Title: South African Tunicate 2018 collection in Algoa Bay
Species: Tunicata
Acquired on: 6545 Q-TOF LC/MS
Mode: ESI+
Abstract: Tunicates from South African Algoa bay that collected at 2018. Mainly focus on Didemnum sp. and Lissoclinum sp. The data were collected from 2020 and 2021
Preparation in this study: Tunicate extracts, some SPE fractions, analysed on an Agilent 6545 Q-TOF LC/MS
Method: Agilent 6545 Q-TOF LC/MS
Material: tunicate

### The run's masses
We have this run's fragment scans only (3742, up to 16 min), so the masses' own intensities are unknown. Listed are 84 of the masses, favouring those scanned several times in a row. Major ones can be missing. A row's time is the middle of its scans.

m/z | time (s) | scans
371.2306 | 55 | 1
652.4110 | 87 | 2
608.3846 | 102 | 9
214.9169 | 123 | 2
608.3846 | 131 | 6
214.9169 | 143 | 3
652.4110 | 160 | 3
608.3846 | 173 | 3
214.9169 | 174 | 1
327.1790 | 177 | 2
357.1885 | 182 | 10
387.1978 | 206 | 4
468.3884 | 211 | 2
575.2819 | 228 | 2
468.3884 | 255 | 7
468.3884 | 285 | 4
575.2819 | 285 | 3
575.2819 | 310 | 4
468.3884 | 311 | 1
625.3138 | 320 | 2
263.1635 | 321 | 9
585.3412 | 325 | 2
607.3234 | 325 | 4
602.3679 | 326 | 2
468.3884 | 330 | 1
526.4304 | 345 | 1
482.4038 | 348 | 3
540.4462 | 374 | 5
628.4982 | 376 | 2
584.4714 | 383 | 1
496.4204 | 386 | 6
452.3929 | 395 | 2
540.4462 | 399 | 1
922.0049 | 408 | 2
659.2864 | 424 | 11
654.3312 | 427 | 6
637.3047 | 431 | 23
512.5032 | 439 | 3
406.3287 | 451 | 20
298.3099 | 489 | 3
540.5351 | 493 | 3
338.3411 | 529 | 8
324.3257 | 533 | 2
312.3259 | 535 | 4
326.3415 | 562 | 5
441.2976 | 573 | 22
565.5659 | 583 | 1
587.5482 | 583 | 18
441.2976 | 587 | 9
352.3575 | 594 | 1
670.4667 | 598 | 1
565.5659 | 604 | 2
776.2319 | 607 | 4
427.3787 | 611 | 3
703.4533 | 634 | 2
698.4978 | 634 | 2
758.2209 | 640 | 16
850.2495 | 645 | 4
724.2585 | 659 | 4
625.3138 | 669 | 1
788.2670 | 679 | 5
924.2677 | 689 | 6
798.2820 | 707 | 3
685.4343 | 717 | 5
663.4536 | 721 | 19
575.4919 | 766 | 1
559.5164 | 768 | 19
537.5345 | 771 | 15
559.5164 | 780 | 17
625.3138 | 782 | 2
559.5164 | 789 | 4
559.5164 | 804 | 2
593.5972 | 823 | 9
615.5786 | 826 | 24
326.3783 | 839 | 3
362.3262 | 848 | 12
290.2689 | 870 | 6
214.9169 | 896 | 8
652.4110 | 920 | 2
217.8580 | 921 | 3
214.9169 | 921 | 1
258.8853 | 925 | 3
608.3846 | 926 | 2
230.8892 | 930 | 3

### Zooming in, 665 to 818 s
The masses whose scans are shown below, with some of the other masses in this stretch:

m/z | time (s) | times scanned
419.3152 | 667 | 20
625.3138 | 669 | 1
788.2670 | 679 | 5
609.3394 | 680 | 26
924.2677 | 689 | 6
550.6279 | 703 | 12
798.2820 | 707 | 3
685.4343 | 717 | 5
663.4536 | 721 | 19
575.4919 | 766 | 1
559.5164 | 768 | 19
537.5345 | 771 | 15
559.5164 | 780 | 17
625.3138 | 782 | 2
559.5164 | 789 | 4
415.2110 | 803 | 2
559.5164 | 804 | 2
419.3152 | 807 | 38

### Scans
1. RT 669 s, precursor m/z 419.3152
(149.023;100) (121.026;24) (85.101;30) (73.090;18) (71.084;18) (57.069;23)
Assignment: Ion C26H43O4+, likely [M+H]+ of C26H42O4; structure open. This scan alone may not settle the call. Confidence 0.89.
Chance of each structure for C26H42O4 [M+H]+:
Diisononyl phthalate, CC(C)CCCCCCOC(=O)c1ccccc1C(=O)OCCCCCCC(C)C 0.26
Bis(3,5,5-trimethylhexyl) phthalate, CC(CCOC(=O)c1ccccc1C(=O)OCCC(C)CC(C)(C)C)CC(C)(C)C 0.09
CC(C)CCCCCCCOC(=O)c1ccccc1C(=O)OCCCCCC(C)C 0.05
other 0.60
Peaks:
m/z 85.101 C6H13+
m/z 149.023 C8H5O3+

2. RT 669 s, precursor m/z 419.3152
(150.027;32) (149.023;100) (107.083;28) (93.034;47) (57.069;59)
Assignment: Ion C26H43O4+, likely [M+H]+ of C26H42O4; structure open. Confidence 0.73. Class: Benzene and substituted derivatives.
Chance of each structure for C26H42O4 [M+H]+:
Diisononyl phthalate, CC(C)CCCCCCOC(=O)c1ccccc1C(=O)OCCCCCCC(C)C 0.28
Bis(3,5,5-trimethylhexyl) phthalate, CC(CCOC(=O)c1ccccc1C(=O)OCCC(C)CC(C)(C)C)CC(C)(C)C 0.15
CC(C)CCCCCCCOC(=O)c1ccccc1C(=O)OCCCCCC(C)C 0.09
CC(C)CCCCCCCCOC(=O)c1ccccc1C(=O)OCCCCC(C)C 0.08
Dinonyl phthalate, CCCCCCCCCOC(=O)c1ccccc1C(=O)OCCCCCCCCC 0.05
other 0.35
Peaks:
m/z 57.069 C4H9+
m/z 93.034 C6H5O+
m/z 149.023 C8H5O3+

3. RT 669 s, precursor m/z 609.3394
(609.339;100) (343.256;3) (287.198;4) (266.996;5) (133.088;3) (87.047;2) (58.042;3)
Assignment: Ion formula probably C34H50NaO8+. This scan alone may not settle the call.

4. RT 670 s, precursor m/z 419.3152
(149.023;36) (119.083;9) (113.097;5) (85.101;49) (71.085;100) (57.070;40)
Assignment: Formula candidates: C26H43O4+ 0.87. If C26H43O4+: peaks explained: 149.023 C8H5O3+, 113.097 C7H13O+, 85.101 C6H13+, 71.085 C5H11+, 57.070 C4H9+. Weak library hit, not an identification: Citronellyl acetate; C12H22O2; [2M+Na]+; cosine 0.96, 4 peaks.

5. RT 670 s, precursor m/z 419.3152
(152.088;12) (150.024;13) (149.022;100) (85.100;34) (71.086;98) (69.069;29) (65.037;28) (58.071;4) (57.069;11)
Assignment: Ion formula C26H43O4+; adduct and structure open. This scan alone may not settle the call.

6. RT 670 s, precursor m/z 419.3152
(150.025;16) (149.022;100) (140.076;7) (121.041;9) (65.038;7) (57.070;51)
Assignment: Ion formula C26H43O4+; adduct and structure open. This scan alone may not settle the call. Some main peaks are unassigned, so the spectrum may be mixed.

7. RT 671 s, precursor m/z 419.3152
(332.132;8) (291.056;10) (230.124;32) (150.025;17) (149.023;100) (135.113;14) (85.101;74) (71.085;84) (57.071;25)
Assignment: Formula candidates: C26H43O4+ 0.68. The first would be C26H42O4 as [M+H]+. If C26H43O4+: assigned product ions: 149.023 C8H5O3+, 85.101 C6H13+, 71.085 C5H11+, 57.071 C4H9+.

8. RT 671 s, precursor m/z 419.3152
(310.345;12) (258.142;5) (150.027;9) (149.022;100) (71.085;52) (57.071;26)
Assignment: Ion formula C26H43O4+; adduct and structure open. This scan alone may not settle the call.

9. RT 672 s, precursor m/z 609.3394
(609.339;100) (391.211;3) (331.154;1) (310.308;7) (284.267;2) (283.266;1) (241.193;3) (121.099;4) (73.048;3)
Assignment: Ion formula probably C34H50NaO8+. This scan alone may not settle the call.

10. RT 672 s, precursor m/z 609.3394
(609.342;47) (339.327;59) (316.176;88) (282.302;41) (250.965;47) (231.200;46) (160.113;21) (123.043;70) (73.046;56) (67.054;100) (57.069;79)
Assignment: [M+Na]+ of C34H50O8; best candidate, uncertain: Cc1cc(CCC(=O)OCCOCCOCCOC(=O)CCc2cc(C)c(O)c(C(C)(C)C)c2)cc(C(C)(C)C)c1O. Another ion of the same compound would help confirm this. Confidence 0.67.
Peaks:
m/z 57.069 C4H9+
m/z 67.054 C5H7+
m/z 123.043 C7H7O2+
m/z 339.327 C22H43O2+
m/z 609.342 precursor

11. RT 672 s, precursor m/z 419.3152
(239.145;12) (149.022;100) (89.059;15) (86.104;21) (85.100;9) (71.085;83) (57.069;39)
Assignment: Low-mass fragments fit 89.059 C4H9O2+, 85.100 C6H13+, 71.085 C5H11+, 57.069 C4H9+. Commonly read as 89.059 (polyethylene glycol unit), though other structures fit.

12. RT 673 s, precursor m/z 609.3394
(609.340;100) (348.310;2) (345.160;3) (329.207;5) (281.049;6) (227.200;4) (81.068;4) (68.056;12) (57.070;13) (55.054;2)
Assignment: [M+Na]+ of C34H50O8; best candidate, uncertain: Cc1cc(CCC(=O)OCCOCCOCCOC(=O)CCc2cc(C)c(O)c(C(C)(C)C)c2)cc(C(C)(C)C)c1O. Confidence 0.67. Class: Benzene and substituted derivatives. Another ion of the same compound would help confirm this.
Peaks:
m/z 55.054 C4H7+
m/z 57.070 C4H9+
m/z 227.200 C14H27O2+
m/z 329.207 C19H30NaO3+
m/z 609.340 precursor

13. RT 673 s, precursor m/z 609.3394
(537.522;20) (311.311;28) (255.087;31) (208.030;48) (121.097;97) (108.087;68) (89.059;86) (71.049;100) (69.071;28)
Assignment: Ion formula probably C34H50NaO8+. This scan alone may not settle the call. Confidence 0.69.
Peaks:
m/z 69.071 C5H9+
m/z 71.049 C4H7O+
m/z 255.087 C12H15O6+

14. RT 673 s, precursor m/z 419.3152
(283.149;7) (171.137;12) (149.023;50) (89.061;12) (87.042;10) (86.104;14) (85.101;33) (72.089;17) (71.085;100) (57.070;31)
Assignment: Formula candidates: C26H43O4+ 0.84. The first would be C26H42O4 as [M+H]+. If C26H43O4+: assigned product ions: 171.137 C10H19O2+, 149.023 C8H5O3+, 85.101 C6H13+, 71.085 C5H11+, 57.070 C4H9+. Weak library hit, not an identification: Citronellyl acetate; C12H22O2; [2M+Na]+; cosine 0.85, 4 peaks.

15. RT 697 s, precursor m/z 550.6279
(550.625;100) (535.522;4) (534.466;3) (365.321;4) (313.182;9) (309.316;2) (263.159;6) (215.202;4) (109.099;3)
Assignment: Ion formula probably C38H80N+.

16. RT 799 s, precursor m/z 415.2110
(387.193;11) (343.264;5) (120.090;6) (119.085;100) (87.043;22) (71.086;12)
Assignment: Ion formula probably C24H31O6+. Confidence 0.80.
Chance of each structure for C24H30O6 [M+H]+:
Dimethyldibenzylidene sorbitol, Cc1ccc(C2OC3COC(c4ccc(C)c(C)c4)OC3C(C(O)CO)O2)cc1C 0.14
CCc1ccc(C2OC3COC(c4ccc(CC)cc4)OC3C(C(O)CO)O2)cc1 0.04
other 0.82
Peaks:
m/z 71.086 C5H11+
m/z 87.043 C4H7O2+
m/z 119.085 C9H11+

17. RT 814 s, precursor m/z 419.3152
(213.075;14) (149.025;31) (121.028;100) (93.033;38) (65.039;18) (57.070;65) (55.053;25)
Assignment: [M+H]+, C26H42O4, CC(C)CCCCCCOC(=O)c1ccccc1C(=O)OCCCCCCC(C)C, Diisononyl phthalate [level 2] Isomers are not excluded.
Peaks:
m/z 57.070 C4H9+
m/z 65.039 C5H5+
m/z 93.033 C6H5O+
m/z 121.028 C7H5O2+

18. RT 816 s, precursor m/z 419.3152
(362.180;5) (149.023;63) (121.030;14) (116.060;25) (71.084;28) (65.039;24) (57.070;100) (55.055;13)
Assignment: [M+H]+, C26H42O4, c1ccc(C(=O)OCCCCCCC(C)C)c(C(=O)OCCCCCCC(C)C)c1, Diisononyl phthalate [level 2] No standard was run, so an isomer is possible.
Peaks:
m/z 57.070 C4H9+
m/z 65.039 C5H5+
m/z 149.023 C8H5O3+

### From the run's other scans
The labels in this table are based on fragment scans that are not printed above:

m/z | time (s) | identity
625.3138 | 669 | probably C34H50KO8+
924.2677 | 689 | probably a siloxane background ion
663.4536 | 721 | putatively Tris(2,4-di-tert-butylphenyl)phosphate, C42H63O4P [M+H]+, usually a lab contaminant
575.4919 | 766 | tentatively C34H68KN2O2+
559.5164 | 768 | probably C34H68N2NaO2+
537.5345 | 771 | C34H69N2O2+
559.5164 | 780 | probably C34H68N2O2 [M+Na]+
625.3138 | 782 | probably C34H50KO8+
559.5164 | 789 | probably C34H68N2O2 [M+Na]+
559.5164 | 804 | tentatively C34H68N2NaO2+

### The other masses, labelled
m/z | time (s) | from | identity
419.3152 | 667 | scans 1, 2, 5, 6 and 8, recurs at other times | probably C26H42O4 [M+H]+ (perhaps background, or a peak's tail)
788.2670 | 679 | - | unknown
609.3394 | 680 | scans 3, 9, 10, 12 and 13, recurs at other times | tentatively Cc1cc(CCC(=O)OCCOCCOCCOC(=O)CCc2cc(C)c(O)c(C(C)(C)C)c2)cc(C(C)(C)C)c1O, C34H50O8 [M+Na]+, usually a lab contaminant (perhaps background, or a peak's tail)
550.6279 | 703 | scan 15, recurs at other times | tentatively C38H80N+ (perhaps background, or a peak's tail)
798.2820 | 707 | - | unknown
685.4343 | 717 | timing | probably [M+Na]+ of the molecule that gives 663.4536 (putatively Tris(2,4-di-tert-butylphenyl)phosphate), usually a lab contaminant
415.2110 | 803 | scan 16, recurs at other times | tentatively C24H31O6+ (perhaps background, or a peak's tail)
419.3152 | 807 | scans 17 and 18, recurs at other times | putatively Diisononyl phthalate or an isomer, C26H42O4 [M+H]+, usually a lab contaminant (perhaps background, or a peak's tail)

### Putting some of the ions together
- At 721 s, 2 masses probably come from one molecule, putatively Tris(2,4-di-tert-butylphenyl)phosphate (C42H63O4P), usually a lab contaminant: 663.4536 [M+H]+ and 685.4343 [M+Na]+.